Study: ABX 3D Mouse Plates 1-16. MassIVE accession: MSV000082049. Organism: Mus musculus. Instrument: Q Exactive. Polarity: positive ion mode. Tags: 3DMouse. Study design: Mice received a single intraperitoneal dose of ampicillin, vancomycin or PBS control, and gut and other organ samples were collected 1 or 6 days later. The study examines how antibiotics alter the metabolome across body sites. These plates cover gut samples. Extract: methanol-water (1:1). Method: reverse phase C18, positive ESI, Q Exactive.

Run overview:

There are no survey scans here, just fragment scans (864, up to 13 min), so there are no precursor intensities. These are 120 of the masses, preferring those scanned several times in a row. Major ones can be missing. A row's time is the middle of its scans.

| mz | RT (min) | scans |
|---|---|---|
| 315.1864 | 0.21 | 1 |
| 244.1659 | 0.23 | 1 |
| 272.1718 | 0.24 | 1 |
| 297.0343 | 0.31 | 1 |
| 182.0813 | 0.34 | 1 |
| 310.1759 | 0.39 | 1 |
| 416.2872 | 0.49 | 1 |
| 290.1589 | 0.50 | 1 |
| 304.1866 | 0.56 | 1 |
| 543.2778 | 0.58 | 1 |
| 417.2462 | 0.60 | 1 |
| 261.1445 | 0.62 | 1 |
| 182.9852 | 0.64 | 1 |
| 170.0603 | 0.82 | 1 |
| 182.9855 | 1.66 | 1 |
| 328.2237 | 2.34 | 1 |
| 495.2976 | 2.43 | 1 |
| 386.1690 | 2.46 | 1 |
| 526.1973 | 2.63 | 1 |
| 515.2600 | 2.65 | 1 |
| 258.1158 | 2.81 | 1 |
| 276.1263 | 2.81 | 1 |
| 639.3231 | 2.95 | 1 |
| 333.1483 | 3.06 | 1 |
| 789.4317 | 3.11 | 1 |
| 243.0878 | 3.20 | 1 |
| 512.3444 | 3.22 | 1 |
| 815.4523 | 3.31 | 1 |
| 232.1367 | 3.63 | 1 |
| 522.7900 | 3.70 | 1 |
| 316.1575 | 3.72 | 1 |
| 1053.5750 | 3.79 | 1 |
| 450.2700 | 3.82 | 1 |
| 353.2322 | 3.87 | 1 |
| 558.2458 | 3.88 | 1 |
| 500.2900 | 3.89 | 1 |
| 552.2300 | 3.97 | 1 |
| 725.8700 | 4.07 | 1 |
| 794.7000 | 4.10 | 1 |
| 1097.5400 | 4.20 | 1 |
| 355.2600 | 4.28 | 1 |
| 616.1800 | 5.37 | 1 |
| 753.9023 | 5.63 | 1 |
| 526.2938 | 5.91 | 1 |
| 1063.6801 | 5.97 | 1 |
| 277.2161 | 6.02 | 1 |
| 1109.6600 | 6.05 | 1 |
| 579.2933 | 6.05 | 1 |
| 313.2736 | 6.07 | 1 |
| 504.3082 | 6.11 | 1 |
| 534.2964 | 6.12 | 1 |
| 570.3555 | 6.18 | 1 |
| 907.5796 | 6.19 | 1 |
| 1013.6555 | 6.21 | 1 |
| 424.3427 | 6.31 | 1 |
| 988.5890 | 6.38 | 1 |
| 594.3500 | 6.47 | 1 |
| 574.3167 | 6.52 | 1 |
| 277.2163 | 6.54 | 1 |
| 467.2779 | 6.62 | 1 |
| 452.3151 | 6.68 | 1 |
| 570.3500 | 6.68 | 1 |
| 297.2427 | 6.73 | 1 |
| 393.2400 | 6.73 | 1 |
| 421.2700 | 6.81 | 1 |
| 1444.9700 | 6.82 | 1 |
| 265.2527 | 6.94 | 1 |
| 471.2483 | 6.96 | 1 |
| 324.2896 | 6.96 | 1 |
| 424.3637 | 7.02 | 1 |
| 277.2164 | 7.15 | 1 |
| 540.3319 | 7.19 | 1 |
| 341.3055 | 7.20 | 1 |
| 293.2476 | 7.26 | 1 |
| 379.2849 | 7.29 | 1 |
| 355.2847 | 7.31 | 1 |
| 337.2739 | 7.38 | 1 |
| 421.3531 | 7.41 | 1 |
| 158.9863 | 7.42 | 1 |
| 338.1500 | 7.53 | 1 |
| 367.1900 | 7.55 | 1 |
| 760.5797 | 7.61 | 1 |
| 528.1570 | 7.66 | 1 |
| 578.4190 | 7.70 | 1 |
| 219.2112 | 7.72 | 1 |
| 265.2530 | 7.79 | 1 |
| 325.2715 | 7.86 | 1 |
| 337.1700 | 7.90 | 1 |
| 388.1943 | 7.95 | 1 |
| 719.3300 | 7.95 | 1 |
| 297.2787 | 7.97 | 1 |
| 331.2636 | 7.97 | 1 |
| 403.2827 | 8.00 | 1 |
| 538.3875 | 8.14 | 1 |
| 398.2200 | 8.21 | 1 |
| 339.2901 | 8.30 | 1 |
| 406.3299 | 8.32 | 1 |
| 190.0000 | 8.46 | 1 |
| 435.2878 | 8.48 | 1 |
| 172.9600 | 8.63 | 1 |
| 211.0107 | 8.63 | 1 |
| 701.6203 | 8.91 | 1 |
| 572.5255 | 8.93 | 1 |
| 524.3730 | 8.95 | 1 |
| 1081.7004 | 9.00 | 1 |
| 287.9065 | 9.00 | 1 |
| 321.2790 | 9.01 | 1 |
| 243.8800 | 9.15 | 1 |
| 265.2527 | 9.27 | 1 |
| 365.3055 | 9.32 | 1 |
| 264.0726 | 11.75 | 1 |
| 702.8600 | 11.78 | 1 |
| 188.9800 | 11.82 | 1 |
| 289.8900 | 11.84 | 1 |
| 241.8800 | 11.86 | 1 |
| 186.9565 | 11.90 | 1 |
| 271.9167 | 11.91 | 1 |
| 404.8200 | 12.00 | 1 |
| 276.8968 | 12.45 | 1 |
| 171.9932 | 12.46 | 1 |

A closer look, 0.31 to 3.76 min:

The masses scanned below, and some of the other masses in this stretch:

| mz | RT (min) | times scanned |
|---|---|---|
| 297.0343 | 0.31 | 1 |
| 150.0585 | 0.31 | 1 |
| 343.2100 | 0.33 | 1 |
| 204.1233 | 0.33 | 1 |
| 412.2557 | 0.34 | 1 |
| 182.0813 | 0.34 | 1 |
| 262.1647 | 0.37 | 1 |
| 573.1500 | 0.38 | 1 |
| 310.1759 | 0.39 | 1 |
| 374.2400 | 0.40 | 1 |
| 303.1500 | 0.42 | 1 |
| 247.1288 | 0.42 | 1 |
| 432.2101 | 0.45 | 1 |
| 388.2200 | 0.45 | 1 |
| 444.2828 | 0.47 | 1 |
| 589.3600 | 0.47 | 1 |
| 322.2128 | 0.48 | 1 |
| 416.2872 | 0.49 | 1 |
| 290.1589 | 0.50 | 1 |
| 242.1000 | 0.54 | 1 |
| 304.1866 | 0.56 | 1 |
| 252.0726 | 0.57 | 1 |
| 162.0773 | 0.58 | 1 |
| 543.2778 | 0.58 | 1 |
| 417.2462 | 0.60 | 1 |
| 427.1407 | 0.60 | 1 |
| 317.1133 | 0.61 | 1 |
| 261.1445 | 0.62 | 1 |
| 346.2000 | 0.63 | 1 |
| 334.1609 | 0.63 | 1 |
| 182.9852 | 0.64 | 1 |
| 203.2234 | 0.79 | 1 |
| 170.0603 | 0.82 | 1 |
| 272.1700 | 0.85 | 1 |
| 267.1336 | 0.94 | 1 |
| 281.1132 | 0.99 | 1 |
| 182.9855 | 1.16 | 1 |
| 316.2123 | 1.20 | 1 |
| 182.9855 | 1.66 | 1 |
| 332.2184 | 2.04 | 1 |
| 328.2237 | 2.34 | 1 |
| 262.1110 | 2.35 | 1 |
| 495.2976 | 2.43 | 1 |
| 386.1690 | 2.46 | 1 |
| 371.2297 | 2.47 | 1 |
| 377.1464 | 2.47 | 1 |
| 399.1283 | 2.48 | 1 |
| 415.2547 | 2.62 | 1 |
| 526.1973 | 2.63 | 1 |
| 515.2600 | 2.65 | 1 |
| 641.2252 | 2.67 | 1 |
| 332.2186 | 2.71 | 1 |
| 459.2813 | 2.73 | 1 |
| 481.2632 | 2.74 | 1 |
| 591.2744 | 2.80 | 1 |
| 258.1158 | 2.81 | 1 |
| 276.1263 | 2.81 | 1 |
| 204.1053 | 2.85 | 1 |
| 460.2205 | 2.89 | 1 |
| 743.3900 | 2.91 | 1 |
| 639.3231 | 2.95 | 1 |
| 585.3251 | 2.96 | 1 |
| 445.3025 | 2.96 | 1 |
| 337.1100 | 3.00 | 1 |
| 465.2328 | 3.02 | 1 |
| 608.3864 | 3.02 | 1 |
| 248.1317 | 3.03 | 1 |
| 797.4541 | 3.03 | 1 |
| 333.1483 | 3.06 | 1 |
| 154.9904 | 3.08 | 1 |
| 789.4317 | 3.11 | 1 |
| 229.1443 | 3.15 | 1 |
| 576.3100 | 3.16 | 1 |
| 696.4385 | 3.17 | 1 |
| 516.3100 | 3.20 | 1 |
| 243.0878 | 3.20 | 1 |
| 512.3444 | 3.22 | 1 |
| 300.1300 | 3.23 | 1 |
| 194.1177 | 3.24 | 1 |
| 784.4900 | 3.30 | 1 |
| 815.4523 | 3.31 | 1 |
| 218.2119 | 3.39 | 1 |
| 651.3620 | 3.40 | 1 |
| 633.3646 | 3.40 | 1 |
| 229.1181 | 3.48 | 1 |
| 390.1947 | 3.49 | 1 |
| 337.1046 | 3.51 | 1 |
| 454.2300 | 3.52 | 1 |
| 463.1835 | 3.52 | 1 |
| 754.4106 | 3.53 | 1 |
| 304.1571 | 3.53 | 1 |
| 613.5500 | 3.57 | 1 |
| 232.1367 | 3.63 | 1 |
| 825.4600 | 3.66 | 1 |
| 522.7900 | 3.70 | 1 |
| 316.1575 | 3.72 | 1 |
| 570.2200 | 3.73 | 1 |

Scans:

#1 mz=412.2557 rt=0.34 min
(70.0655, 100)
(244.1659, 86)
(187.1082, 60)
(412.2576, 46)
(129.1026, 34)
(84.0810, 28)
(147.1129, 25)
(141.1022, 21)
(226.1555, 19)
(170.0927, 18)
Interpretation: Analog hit: prolylprolyllysine | NCCCCC(NC(=O)C1CCCN1C(=O)C1CCCN1)C(=O)O | [M+H]+ | delta +71.0371 | +C3H5NO. Ion C19H34N5O5+, neutral C19H33N5O5. The formula is firmer than the structure.
Peaks: 412.2576 = precursor; 244.1659 = C11H22N3O3+; 226.1555 = C11H20N3O2+; 187.1082 = C8H15N2O3+; 147.1129 = C6H15N2O2+; 141.1022 = C7H13N2O+; 129.1026 = C6H13N2O+; 84.0810 = C5H10N+; 70.0655 = C4H8N+

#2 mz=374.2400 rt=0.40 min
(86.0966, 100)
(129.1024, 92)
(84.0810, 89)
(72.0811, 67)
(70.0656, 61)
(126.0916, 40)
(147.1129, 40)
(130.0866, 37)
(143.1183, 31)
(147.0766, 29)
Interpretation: C16H32N5O5+; most likely C16H31N5O5 as [M+H]+. No structure assigned. Class: Polypeptides.
Peaks: 147.1129 = C6H15N2O2+; 147.0766 = C5H11N2O3+; 143.1183 = C7H15N2O+; 130.0866 = C6H12NO2+; 129.1024 = C6H13N2O+; 126.0916 = C7H12NO+; 86.0966 = C5H12N+; 84.0810 = C5H10N+; 72.0811 = C4H10N+; 70.0656 = C4H8N+

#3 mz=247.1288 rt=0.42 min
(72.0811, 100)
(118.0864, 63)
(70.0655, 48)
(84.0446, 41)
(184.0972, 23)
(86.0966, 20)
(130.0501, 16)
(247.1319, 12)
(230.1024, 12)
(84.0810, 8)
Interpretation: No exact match. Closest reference: gamma-Glutamylleucine, CC(C)CC(N=C(O)CCC(N)C(=O)O)C(=O)O ([M+H]+ 261.1445), shifted by -14.0157 (-CH2). So [M+H]+ of C10H18N2O5. Most simply one CH2 fewer (demethylated form or lower homolog), position undetermined. The link is tentative.
Peaks: 247.1319 = precursor; 230.1024 = C10H16NO5+ (loss of NH3); 184.0972 = C9H14NO3+ (loss of CH5NO2); 130.0501 = C5H8NO3+; 118.0864 = C5H12NO2+; 86.0966 = C5H12N+; 84.0446 = C4H6NO+; 72.0811 = C4H10N+

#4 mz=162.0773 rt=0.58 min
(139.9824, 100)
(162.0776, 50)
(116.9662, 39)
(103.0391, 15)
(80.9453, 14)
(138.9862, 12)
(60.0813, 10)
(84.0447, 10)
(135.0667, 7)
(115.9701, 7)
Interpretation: Tentative composition C7H8N5+. May be an in-source fragment. Much of the strong signal is not assigned to this ion.

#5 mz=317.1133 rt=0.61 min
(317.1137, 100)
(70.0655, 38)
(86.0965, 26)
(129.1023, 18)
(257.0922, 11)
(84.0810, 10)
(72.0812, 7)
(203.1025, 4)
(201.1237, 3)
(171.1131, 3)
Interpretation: Level 4: C16H16N2O5 | [M+H]+.
Peaks: 317.1137 = precursor; 257.0922 = C14H13N2O3+ (loss of C2H4O2); 84.0810 = C5H10N+; 72.0812 = C4H10N+; 70.0655 = C4H8N+

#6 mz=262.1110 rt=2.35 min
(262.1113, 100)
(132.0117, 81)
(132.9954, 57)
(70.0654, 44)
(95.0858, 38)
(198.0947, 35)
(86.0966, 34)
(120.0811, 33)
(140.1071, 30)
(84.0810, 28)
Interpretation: C11H20NO4S+; most likely C11H19NO4S as [M+H]+. No structure assigned. Class: Carboxylic acids and derivatives.
Structure candidates for C11H19NO4S [M+H]+, most likely first: O=C(O)CCCCCCC1NC(C(=O)O)CS1 (in silico) (0.19); something else (0.81)
Peaks: 262.1113 = precursor; 198.0947 = C10H16NOS+ (loss of CH2O2 + H2O); 140.1071 = C8H14NO+; 132.9954 = C4H5O3S+; 132.0117 = C4H6NO2S+; 120.0811 = C8H10N+; 95.0858 = C7H11+; 86.0966 = C5H12N+; 84.0810 = C5H10N+; 70.0654 = C4H8N+

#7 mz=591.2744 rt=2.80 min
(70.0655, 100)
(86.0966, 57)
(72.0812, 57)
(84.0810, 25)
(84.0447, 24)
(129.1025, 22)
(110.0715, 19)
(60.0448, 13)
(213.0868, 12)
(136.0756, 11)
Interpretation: By mass alone: 129.1025 C6H13N2O+, 110.0715 C5H8N3+, 86.0966 C5H12N+, 84.0810 C5H10N+, 84.0447 C4H6NO+, 72.0812 C4H10N+, 70.0655 C4H8N+, 60.0448 C2H6NO+. Often a marker: 110.0715 (histidine immonium), 86.0966 (leucine or isoleucine immonium), 84.0810 (lysine or pipecolate immonium); isomers are possible. No formula scored well. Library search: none.

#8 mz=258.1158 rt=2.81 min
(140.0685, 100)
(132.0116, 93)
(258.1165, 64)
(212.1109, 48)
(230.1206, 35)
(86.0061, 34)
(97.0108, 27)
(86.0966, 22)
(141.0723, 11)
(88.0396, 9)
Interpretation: The ion is C12H20NO3S+. This ion alone may not settle the call.
Peaks: 258.1165 = precursor; 230.1206 = C11H20NO2S+ (loss of CO); 212.1109 = C11H18NOS+ (loss of CH2O2); 132.0116 = C4H6NO2S+; 97.0108 = C5H5S+; 88.0396 = C3H6NO2+; 86.0966 = C5H12N+; 86.0061 = C3H4NS+

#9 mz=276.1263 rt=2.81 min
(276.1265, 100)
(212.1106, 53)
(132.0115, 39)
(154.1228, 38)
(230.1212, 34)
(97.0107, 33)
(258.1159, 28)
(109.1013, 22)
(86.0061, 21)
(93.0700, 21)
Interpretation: Tentatively 2-(7-carboxyheptyl)-1,3-thiazolidine-4-carboxylic acid, O=C(O)CCCCCCCC1NC(C(=O)O)CS1 (C12H21NO4S, [M+H]+). Class: Carboxylic acids and derivatives.
Structure candidates for C12H21NO4S [M+H]+, most likely first: 2-(7-carboxyheptyl)-1,3-thiazolidine-4-carboxylic acid, O=C(O)CCCCCCCC1NC(C(=O)O)CS1 (0.68); something else (0.32)
Peaks: 276.1265 = precursor; 258.1159 = C12H20NO3S+ (loss of H2O); 230.1212 = C11H20NO2S+ (loss of CH2O2); 212.1106 = C11H18NOS+ (loss of CH2O2 + H2O); 154.1228 = C9H16NO+; 132.0115 = C4H6NO2S+; 109.1013 = C8H13+; 97.0107 = C5H5S+; 93.0700 = C7H9+; 86.0061 = C3H4NS+

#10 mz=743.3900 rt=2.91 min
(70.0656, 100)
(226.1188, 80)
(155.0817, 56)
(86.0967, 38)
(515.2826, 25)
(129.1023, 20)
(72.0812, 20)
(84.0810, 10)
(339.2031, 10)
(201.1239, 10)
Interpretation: C32H55N8O12+; most likely C32H54N8O12 as [M+H]+. No structure assigned.
Peaks: 226.1188 = C10H16N3O3+; 201.1239 = C9H17N2O3+; 155.0817 = C7H11N2O2+; 129.1023 = C6H13N2O+; 86.0967 = C5H12N+; 84.0810 = C5H10N+; 72.0812 = C4H10N+; 70.0656 = C4H8N+

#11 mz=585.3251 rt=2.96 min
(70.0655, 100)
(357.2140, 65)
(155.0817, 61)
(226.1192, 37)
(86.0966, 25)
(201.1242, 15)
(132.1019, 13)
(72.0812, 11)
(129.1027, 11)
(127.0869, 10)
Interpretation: C26H45N6O9+; most likely C26H44N6O9 as [M+H]+. No structure assigned. Class: Polypeptides.
Peaks: 226.1192 = C10H16N3O3+; 201.1242 = C9H17N2O3+; 155.0817 = C7H11N2O2+; 132.1019 = C6H14NO2+; 129.1027 = C6H13N2O+; 127.0869 = C6H11N2O+; 86.0966 = C5H12N+; 72.0812 = C4H10N+; 70.0655 = C4H8N+

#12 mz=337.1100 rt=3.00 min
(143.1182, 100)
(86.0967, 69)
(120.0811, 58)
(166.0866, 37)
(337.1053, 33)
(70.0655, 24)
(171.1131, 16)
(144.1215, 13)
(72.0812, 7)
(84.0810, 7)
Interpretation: By mass alone: 120.0811 C8H10N+, 86.0967 C5H12N+, 84.0810 C5H10N+, 72.0812 C4H10N+, 70.0655 C4H8N+. Often a marker: 120.0811 (phenylalanine immonium), 86.0967 (leucine or isoleucine immonium), 70.0655 (proline immonium); isomers are possible. Candidate ion formulas, none certain: C19H18N2O2P+ 0.43. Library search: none.

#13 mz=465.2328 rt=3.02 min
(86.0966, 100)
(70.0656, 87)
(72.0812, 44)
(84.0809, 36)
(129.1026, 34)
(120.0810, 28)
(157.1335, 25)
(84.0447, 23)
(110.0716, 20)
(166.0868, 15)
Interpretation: C22H33N4O7+; most likely C22H32N4O7 as [M+H]+. No structure assigned. A better scan would help confirm this.
Structure candidates for C22H32N4O7 [M+H]+, most likely first: CC(C)CC(NC(=O)CN)C(=O)NC(Cc1ccccc1)C(=O)NC(CCC(=O)O)C(=O)O (in silico) (0.12); CCC(C)C(NC(=O)CN)C(=O)NC(Cc1ccccc1)C(=O)NC(CCC(=O)O)C(=O)O (in silico) (0.03); something else (0.85)
Peaks: 166.0868 = C9H12NO2+; 157.1335 = C8H17N2O+; 129.1026 = C6H13N2O+; 120.0810 = C8H10N+; 110.0716 = C5H8N3+; 86.0966 = C5H12N+; 84.0809 = C5H10N+; 84.0447 = C4H6NO+; 72.0812 = C4H10N+; 70.0656 = C4H8N+

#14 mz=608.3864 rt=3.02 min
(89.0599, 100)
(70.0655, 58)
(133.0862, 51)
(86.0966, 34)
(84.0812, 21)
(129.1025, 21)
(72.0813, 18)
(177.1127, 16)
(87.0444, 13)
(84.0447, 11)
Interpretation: Tentative composition C26H58NO14+.
Peaks: 177.1127 = C8H17O4+; 133.0862 = C6H13O3+; 89.0599 = C4H9O2+; 87.0444 = C4H7O2+

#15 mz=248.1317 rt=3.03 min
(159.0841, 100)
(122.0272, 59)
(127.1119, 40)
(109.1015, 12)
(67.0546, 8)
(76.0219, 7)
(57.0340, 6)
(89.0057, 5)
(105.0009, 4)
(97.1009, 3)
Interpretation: C11H22NO3S+; most likely C11H21NO3S as [M+H]+. No structure assigned. Class: Carboxylic acids and derivatives.
Structure candidates for C11H21NO3S [M+H]+, most likely first: CCCCCC(=O)CCSCC(N)C(=O)O (in silico) (0.10); something else (0.90)
Peaks: 159.0841 = C8H15OS+ (loss of C3H7NO2); 127.1119 = C8H15O+; 122.0272 = C3H8NO2S+; 109.1015 = C8H13+; 89.0057 = C3H5OS+; 76.0219 = C2H6NS+; 67.0546 = C5H7+; 57.0340 = C3H5O+

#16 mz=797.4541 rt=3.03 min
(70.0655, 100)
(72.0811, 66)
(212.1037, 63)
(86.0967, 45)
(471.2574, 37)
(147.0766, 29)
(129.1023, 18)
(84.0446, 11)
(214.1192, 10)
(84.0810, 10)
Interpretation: C35H61N10O11+; most likely C35H60N10O11 as [M+H]+. No structure assigned. Class: Polypeptides.
Peaks: 214.1192 = C9H16N3O3+; 212.1037 = C9H14N3O3+; 147.0766 = C5H11N2O3+; 129.1023 = C6H13N2O+; 86.0967 = C5H12N+; 84.0810 = C5H10N+; 84.0446 = C4H6NO+; 72.0811 = C4H10N+; 70.0655 = C4H8N+

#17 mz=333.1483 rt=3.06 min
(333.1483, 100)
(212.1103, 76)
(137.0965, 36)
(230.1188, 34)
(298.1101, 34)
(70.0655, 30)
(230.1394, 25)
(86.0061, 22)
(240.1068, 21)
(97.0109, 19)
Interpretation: C14H25N2O5S+; most likely C14H24N2O5S as [M+H]+. No structure assigned. Class: Carboxylic acids and derivatives.
Structure candidates for C14H24N2O5S [M+H]+, most likely first: O=C(O)CCCCCCCC1NC(C(=O)NCC(=O)O)CS1 (in silico) (0.17); something else (0.83)
Peaks: 333.1483 = precursor; 298.1101 = C14H20NO4S+ (loss of H2O + NH3); 240.1068 = C12H18NO2S+ (loss of C2H7NO3); 230.1394 = C11H20NO4+; 230.1188 = C14H16NO2+; 212.1103 = C11H18NOS+; 137.0965 = C9H13O+; 97.0109 = C5H5S+; 86.0061 = C3H4NS+; 70.0655 = C4H8N+

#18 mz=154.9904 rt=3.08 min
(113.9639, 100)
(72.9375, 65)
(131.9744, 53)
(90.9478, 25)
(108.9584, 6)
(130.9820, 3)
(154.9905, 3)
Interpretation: Reads as inorganic or metal-containing ion.

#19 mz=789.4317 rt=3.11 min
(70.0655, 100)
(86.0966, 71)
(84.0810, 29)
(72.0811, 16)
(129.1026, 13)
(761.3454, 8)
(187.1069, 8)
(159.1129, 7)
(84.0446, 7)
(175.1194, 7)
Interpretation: Tentative composition C33H61N10O10S+. A better scan would help confirm this.
Peaks: 175.1194 = C6H15N4O2+; 159.1129 = C7H15N2O2+; 129.1026 = C6H13N2O+; 86.0966 = C5H12N+; 84.0810 = C5H10N+; 84.0446 = C4H6NO+; 72.0811 = C4H10N+; 70.0655 = C4H8N+

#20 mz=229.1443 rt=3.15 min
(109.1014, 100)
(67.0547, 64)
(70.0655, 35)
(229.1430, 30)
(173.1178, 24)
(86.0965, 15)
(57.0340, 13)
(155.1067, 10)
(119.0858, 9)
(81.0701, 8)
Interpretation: By mass alone: 173.1178 C9H17O3+, 155.1067 C9H15O2+, 109.1014 C8H13+, 86.0965 C5H12N+, 81.0701 C6H9+, 70.0655 C4H8N+, 67.0547 C5H7+, 57.0340 C3H5O+. Often a marker: 70.0655 (proline immonium); isomers are possible. No formula scored well. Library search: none.

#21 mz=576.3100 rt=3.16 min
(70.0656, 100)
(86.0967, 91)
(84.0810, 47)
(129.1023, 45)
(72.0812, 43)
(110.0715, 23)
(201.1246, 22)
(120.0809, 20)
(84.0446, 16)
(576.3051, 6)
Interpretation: By mass alone: 129.1023 C6H13N2O+, 120.0809 C8H10N+, 110.0715 C5H8N3+, 86.0967 C5H12N+, 84.0810 C5H10N+, 84.0446 C4H6NO+, 72.0812 C4H10N+, 70.0656 C4H8N+. Often a marker: 120.0809 (phenylalanine immonium), 110.0715 (histidine immonium), 86.0967 (leucine or isoleucine immonium); isomers are possible. Candidate ion formulas, none certain: C30H46N3O6S+ 0.33. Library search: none.

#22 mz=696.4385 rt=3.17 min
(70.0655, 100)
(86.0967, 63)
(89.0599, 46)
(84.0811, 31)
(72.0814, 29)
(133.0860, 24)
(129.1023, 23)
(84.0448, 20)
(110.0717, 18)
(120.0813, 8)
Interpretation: Tentative composition C30H66NO16+.
Peaks: 133.0860 = C6H13O3+; 89.0599 = C4H9O2+

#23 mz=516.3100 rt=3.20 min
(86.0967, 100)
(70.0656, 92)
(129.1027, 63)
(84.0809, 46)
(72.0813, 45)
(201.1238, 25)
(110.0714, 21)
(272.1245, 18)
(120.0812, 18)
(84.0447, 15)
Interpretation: By mass alone: 129.1027 C6H13N2O+, 120.0812 C8H10N+, 110.0714 C5H8N3+, 86.0967 C5H12N+, 84.0809 C5H10N+, 84.0447 C4H6NO+, 72.0813 C4H10N+, 70.0656 C4H8N+. Often a marker: 120.0812 (phenylalanine immonium), 110.0714 (histidine immonium), 86.0967 (leucine or isoleucine immonium); isomers are possible. Candidate ion formulas, none certain: C25H46N3O6S+ 0.41. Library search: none.

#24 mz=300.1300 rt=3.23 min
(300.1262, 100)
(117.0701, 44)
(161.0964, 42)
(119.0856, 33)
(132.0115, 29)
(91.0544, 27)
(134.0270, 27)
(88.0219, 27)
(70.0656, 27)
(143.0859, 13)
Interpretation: By mass alone: 119.0856 C9H11+, 91.0544 C7H7+, 70.0656 C4H8N+. Often a marker: 91.0544 (benzyl or tropylium), 70.0656 (proline immonium); isomers are possible. No formula scored well. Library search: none.

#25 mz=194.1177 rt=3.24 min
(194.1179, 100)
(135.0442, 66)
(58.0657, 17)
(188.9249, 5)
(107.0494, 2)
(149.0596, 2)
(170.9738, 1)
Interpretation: Tentatively (4-carboxyphenyl)methyl-trimethylazanium, C[N+](C)(C)Cc1ccc(C(=O)O)cc1 (C11H16NO2, [M]+).
Structure candidates for C11H16NO2 [M]+, most likely first: (4-carboxyphenyl)methyl-trimethylazanium, C[N+](C)(C)Cc1ccc(C(=O)O)cc1 (0.58); (3-carboxyphenyl)methyl-trimethylazanium, C[N+](C)(C)Cc1cccc(C(=O)O)c1 (0.06); something else (0.36)
Peaks: 194.1179 = precursor; 135.0442 = C8H7O2+ (loss of C3H9N); 58.0657 = C3H8N+

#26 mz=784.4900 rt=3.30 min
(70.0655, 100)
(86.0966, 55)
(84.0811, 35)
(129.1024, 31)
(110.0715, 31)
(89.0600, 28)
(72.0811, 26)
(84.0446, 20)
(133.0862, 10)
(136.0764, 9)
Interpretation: The ion is C34H74NO18+. Class: Organooxygen compounds. A better scan would help confirm this.
Peaks: 133.0862 = C6H13O3+; 89.0600 = C4H9O2+

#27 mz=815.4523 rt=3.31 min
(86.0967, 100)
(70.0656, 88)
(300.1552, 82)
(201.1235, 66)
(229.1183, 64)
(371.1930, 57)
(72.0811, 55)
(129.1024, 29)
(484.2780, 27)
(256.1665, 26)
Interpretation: By mass alone: 129.1024 C6H13N2O+, 86.0967 C5H12N+, 72.0811 C4H10N+, 70.0656 C4H8N+. Often a marker: 86.0967 (leucine or isoleucine immonium), 70.0656 (proline immonium); isomers are possible. No formula scored well. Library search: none.

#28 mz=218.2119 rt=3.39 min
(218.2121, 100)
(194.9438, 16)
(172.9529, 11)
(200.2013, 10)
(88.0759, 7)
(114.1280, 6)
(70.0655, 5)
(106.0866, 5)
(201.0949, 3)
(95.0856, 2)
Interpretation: The ion is C12H28NO2+.

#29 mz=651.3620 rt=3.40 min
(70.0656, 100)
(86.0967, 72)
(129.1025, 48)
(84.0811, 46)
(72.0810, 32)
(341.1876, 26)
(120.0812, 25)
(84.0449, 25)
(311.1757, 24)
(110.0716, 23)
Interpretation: Tentative composition C32H51N4O10+. This ion alone may not settle the call.
Peaks: 341.1876 = C20H25N2O3+; 311.1757 = C19H23N2O2+; 129.1025 = C6H13N2O+; 120.0812 = C8H10N+; 110.0716 = C5H8N3+; 86.0967 = C5H12N+; 84.0811 = C5H10N+; 84.0449 = C4H6NO+; 72.0810 = C4H10N+; 70.0656 = C4H8N+

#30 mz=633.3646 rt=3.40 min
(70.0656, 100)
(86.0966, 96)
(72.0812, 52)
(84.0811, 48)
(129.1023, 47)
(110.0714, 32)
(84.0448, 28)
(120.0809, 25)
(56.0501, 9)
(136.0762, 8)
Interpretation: By mass alone: 136.0762 C8H10NO+, 129.1023 C6H13N2O+, 120.0809 C8H10N+, 110.0714 C5H8N3+, 86.0966 C5H12N+, 84.0811 C5H10N+, 84.0448 C4H6NO+, 72.0812 C4H10N+, 70.0656 C4H8N+, 56.0501 C3H6N+. Often a marker: 120.0809 (phenylalanine immonium), 110.0714 (histidine immonium), 86.0966 (leucine or isoleucine immonium); isomers are possible. No formula scored well. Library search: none.

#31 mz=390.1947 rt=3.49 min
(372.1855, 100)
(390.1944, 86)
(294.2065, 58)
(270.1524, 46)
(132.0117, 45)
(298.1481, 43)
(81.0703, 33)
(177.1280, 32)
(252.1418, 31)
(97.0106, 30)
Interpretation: Tentative composition C18H32NO6S+.
Peaks: 390.1944 = precursor; 372.1855 = C18H30NO5S+ (loss of H2O); 298.1481 = C15H24NO3S+ (loss of C3H8O3); 294.2065 = C17H28NO3+ (loss of CH4O3S); 270.1524 = C14H24NO2S+; 252.1418 = C14H22NOS+; 177.1280 = C12H17O+; 132.0117 = C4H6NO2S+; 97.0106 = C5H5S+; 81.0703 = C6H9+

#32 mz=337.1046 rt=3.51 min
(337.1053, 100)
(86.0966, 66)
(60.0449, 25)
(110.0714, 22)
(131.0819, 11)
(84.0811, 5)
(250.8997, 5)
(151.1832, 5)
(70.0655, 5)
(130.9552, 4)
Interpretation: By mass alone: 131.0819 C5H11N2O2+, 110.0714 C5H8N3+, 86.0966 C5H12N+, 84.0811 C5H10N+, 70.0655 C4H8N+, 60.0449 C2H6NO+. Often a marker: 110.0714 (histidine immonium), 86.0966 (leucine or isoleucine immonium); isomers are possible. Candidate ion formulas, none certain: C16H13N6O3+ 0.37. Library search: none.

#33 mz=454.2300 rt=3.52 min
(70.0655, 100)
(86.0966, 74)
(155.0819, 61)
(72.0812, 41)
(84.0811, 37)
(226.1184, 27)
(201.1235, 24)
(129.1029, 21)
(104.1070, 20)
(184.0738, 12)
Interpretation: C20H32N5O7+; most likely C20H31N5O7 as [M+H]+. No structure assigned. Class: Carboxylic acids and derivatives.
Peaks: 226.1184 = C10H16N3O3+; 201.1235 = C9H17N2O3+; 155.0819 = C7H11N2O2+; 129.1029 = C6H13N2O+; 104.1070 = C5H14NO+; 86.0966 = C5H12N+; 84.0811 = C5H10N+; 72.0812 = C4H10N+; 70.0655 = C4H8N+

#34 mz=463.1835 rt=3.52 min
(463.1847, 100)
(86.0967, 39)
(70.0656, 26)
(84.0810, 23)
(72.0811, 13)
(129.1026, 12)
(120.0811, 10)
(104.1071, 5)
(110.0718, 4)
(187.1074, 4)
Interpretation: Tentatively Diferuloyl putrescine, COc1cc(C=CC(=O)NCCCCNC(=O)C=Cc2ccc(O)c(OC)c2)ccc1O (C24H28N2O6, [M+Na]+). Class: Cinnamic acids and derivatives.
Structure candidates for C24H28N2O6 [M+Na]+, most likely first: Diferuloyl putrescine, COc1cc(C=CC(=O)NCCCCNC(=O)C=Cc2ccc(O)c(OC)c2)ccc1O (0.65); COc1ccc(C=CC(=O)NCCCCNC(=O)C=Cc2ccc(OC)c(O)c2)cc1O (0.05); something else (0.30)
Peaks: 463.1847 = precursor; 187.1074 = C8H15N2O3+; 129.1026 = C6H13N2O+; 120.0811 = C8H10N+; 104.1071 = C5H14NO+; 86.0967 = C5H12N+; 84.0810 = C5H10N+; 72.0811 = C4H10N+; 70.0656 = C4H8N+

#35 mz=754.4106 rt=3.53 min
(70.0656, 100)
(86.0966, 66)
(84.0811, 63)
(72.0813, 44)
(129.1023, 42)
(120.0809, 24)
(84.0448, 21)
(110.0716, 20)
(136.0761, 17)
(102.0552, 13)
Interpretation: C36H57N7NaO9+; most likely C36H57N7O9 as [M+Na]+. No structure assigned. This ion alone may not settle the call.
Peaks: 136.0761 = C8H10NO+; 129.1023 = C6H13N2O+; 120.0809 = C8H10N+; 110.0716 = C5H8N3+; 102.0552 = C4H8NO2+; 86.0966 = C5H12N+; 84.0811 = C5H10N+; 84.0448 = C4H6NO+; 72.0813 = C4H10N+; 70.0656 = C4H8N+

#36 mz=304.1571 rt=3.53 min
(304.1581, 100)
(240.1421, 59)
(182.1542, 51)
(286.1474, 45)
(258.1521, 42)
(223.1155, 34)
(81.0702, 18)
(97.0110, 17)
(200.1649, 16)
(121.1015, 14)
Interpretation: C14H26NO4S+; most likely C14H25NO4S as [M+H]+. No structure assigned. Class: Carboxylic acids and derivatives.
Structure candidates for C14H25NO4S [M+H]+, most likely first: O=C(O)CCCCCCCCCC1NC(C(=O)O)CS1 (in silico) (0.15); something else (0.85)
Peaks: 304.1581 = precursor; 286.1474 = C14H24NO3S+ (loss of H2O); 258.1521 = C13H24NO2S+ (loss of CH2O2); 240.1421 = C13H22NOS+ (loss of CH2O2 + H2O); 223.1155 = C13H19OS+; 200.1649 = C11H22NO2+; 182.1542 = C11H20NO+; 121.1015 = C9H13+; 97.0110 = C5H5S+; 81.0702 = C6H9+

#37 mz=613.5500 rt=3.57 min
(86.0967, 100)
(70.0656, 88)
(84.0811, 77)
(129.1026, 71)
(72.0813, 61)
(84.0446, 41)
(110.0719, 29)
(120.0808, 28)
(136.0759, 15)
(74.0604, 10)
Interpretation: By mass alone: 136.0759 C8H10NO+, 129.1026 C6H13N2O+, 120.0808 C8H10N+, 86.0967 C5H12N+, 84.0811 C5H10N+, 84.0446 C4H6NO+, 74.0604 C3H8NO+, 72.0813 C4H10N+, 70.0656 C4H8N+. Often a marker: 136.0759 (tyrosine immonium), 120.0808 (phenylalanine immonium), 86.0967 (leucine or isoleucine immonium); isomers are possible. Candidate ion formulas, none certain: C36H73N2O5+ 0.18. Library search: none.

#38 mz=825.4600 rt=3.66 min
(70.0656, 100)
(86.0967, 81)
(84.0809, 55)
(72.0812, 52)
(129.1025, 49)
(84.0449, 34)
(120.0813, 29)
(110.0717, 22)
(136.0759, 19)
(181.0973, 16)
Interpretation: By mass alone: 136.0759 C8H10NO+, 129.1025 C6H13N2O+, 120.0813 C8H10N+, 110.0717 C5H8N3+, 86.0967 C5H12N+, 84.0809 C5H10N+, 84.0449 C4H6NO+, 72.0812 C4H10N+, 70.0656 C4H8N+. Often a marker: 136.0759 (tyrosine immonium), 120.0813 (phenylalanine immonium), 110.0717 (histidine immonium); isomers are possible. No formula scored well. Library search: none.

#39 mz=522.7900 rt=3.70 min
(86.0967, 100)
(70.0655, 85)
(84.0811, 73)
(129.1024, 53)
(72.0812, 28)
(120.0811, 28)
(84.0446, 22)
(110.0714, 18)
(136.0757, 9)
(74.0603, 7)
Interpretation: By mass alone: 136.0757 C8H10NO+, 129.1024 C6H13N2O+, 120.0811 C8H10N+, 110.0714 C5H8N3+, 86.0967 C5H12N+, 84.0811 C5H10N+, 84.0446 C4H6NO+, 74.0603 C3H8NO+, 72.0812 C4H10N+, 70.0655 C4H8N+. Often a marker: 120.0811 (phenylalanine immonium), 110.0714 (histidine immonium), 86.0967 (leucine or isoleucine immonium); isomers are possible. No formula scored well. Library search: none.

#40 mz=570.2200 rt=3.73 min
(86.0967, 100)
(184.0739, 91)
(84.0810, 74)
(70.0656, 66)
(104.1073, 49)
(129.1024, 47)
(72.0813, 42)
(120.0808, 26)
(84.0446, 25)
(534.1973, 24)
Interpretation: By mass alone: 129.1024 C6H13N2O+, 120.0808 C8H10N+, 104.1073 C5H14NO+, 86.0967 C5H12N+, 84.0810 C5H10N+, 84.0446 C4H6NO+, 72.0813 C4H10N+, 70.0656 C4H8N+. Often a marker: 120.0808 (phenylalanine immonium), 104.1073 (choline), 84.0810 (lysine or pipecolate immonium); isomers are possible. Candidate ion formulas, none certain: C27H32N5O9+ 0.18. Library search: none.

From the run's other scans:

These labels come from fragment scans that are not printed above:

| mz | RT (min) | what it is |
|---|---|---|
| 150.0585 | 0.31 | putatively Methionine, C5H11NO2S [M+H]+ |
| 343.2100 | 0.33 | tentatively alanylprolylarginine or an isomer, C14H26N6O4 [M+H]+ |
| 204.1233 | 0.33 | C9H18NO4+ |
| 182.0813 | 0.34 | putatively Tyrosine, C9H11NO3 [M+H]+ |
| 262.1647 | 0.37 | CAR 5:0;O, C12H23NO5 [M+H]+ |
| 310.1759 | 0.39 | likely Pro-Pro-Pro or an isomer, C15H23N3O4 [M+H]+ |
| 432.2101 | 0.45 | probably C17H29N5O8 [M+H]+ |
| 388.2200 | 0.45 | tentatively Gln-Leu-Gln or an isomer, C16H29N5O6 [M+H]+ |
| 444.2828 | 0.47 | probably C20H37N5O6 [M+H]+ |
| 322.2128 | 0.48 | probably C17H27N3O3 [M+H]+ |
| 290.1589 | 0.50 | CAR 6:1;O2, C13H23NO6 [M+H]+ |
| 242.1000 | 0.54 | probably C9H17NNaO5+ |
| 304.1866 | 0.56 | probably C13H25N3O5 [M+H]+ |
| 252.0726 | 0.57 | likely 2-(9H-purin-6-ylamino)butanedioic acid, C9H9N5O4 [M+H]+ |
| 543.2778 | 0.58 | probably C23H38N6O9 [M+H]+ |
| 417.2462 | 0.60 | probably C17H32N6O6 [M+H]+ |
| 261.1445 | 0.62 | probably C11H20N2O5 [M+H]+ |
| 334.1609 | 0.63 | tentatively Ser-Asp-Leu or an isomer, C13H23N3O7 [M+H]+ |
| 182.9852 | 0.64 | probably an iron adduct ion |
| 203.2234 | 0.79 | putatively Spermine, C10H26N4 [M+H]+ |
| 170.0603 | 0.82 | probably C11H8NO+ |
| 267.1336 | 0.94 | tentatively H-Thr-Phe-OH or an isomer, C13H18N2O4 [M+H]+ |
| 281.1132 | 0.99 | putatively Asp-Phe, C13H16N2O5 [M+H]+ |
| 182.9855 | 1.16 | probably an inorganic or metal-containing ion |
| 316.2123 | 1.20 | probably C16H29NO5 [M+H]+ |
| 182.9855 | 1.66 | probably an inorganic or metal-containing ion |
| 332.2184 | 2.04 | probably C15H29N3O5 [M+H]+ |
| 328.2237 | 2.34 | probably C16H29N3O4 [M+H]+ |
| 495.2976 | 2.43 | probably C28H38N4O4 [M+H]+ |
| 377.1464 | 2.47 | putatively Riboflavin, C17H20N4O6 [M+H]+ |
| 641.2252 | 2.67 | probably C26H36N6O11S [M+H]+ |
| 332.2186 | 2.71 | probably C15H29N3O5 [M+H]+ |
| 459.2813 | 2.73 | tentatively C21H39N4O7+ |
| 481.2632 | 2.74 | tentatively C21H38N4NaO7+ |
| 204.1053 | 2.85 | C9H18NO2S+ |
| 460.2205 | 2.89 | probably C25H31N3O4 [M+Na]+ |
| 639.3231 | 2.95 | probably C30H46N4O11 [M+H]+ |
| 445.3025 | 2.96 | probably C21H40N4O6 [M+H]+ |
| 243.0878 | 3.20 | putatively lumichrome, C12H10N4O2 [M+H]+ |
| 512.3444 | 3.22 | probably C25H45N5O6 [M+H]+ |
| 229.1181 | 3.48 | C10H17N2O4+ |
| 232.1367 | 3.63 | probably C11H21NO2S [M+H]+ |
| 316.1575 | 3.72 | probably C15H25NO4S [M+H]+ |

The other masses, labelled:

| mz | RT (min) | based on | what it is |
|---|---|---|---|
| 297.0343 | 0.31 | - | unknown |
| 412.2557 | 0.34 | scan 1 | probably C19H33N5O5 [M+H]+ |
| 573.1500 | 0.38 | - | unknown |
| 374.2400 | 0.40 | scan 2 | probably C16H31N5O5 [M+H]+ |
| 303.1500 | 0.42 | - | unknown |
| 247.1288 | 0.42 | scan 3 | probably C10H18N2O5 [M+H]+ |
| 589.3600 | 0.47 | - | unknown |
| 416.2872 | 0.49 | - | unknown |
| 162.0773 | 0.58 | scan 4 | tentatively C7H8N5+ (the spectrum may be mixed) |
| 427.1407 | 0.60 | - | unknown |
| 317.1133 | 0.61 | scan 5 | probably C16H16N2O5 [M+H]+ |
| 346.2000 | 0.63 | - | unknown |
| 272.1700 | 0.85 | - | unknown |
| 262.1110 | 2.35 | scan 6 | probably C11H19NO4S [M+H]+ |
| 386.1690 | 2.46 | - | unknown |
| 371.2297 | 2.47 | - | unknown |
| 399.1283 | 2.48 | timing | probably [M+Na]+ of the molecule that gives 377.1464 (putatively Riboflavin) |
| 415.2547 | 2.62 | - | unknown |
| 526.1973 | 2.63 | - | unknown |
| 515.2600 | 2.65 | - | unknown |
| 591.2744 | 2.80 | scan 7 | unknown |
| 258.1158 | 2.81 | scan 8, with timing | probably [M+H-H2O]+ of the molecule that gives 276.1263 (C12H21NO4S) |
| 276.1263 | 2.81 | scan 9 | tentatively 2-(7-carboxyheptyl)-1,3-thiazolidine-4-carboxylic acid, C12H21NO4S [M+H]+ |
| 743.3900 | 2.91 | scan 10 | probably C32H54N8O12 [M+H]+ |
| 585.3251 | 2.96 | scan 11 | probably C26H44N6O9 [M+H]+ |
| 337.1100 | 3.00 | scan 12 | unknown |
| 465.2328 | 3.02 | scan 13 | probably C22H32N4O7 [M+H]+ |
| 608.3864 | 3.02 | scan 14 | tentatively C26H58NO14+ |
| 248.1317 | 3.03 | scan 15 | probably C11H21NO3S [M+H]+ |
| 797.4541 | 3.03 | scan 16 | probably C35H60N10O11 [M+H]+ |
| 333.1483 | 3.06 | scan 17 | probably C14H24N2O5S [M+H]+ |
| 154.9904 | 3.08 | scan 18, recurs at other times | probably an inorganic or metal-containing ion (perhaps background, or a peak's tail) |
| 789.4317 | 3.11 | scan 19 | tentatively C33H61N10O10S+ |
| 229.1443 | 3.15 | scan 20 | unknown |
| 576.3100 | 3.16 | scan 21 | unknown |
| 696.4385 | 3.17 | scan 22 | tentatively C30H66NO16+ |
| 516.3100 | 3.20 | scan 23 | unknown |
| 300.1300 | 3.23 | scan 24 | unknown |
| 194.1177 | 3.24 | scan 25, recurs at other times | tentatively (4-carboxyphenyl)methyl-trimethylazanium, C11H16NO2 [M]+, usually a lab contaminant (perhaps background, or a peak's tail) |
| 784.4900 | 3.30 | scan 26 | probably C34H74NO18+ |
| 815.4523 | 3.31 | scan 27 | unknown |
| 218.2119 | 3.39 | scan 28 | probably C12H28NO2+ |
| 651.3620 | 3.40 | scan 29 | tentatively C32H51N4O10+ |
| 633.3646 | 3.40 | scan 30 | unknown |
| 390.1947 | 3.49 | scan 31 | tentatively C18H32NO6S+ |
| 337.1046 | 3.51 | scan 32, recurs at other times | unknown (perhaps background, or a peak's tail) |
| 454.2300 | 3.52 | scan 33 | probably C20H31N5O7 [M+H]+ |
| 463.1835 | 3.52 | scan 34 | tentatively Diferuloyl putrescine, C24H28N2O6 [M+Na]+ |
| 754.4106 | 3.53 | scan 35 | probably C36H57N7O9 [M+Na]+ |
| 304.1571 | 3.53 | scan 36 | probably C14H25NO4S [M+H]+ |
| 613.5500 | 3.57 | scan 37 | unknown |
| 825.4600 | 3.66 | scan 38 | unknown |
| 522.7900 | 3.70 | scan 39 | unknown |
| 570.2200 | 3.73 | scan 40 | unknown |

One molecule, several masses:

- At 2.47 min, 2 masses probably come from one molecule, putatively Riboflavin (C17H20N4O6): 377.1464 [M+H]+ and 399.1283 [M+Na]+.
- At 2.81 min, 2 masses probably come from one molecule, tentatively 2-(7-carboxyheptyl)-1,3-thiazolidine-4-carboxylic acid (C12H21NO4S): 276.1263 [M+H]+ and 258.1158 [M+H-H2O]+.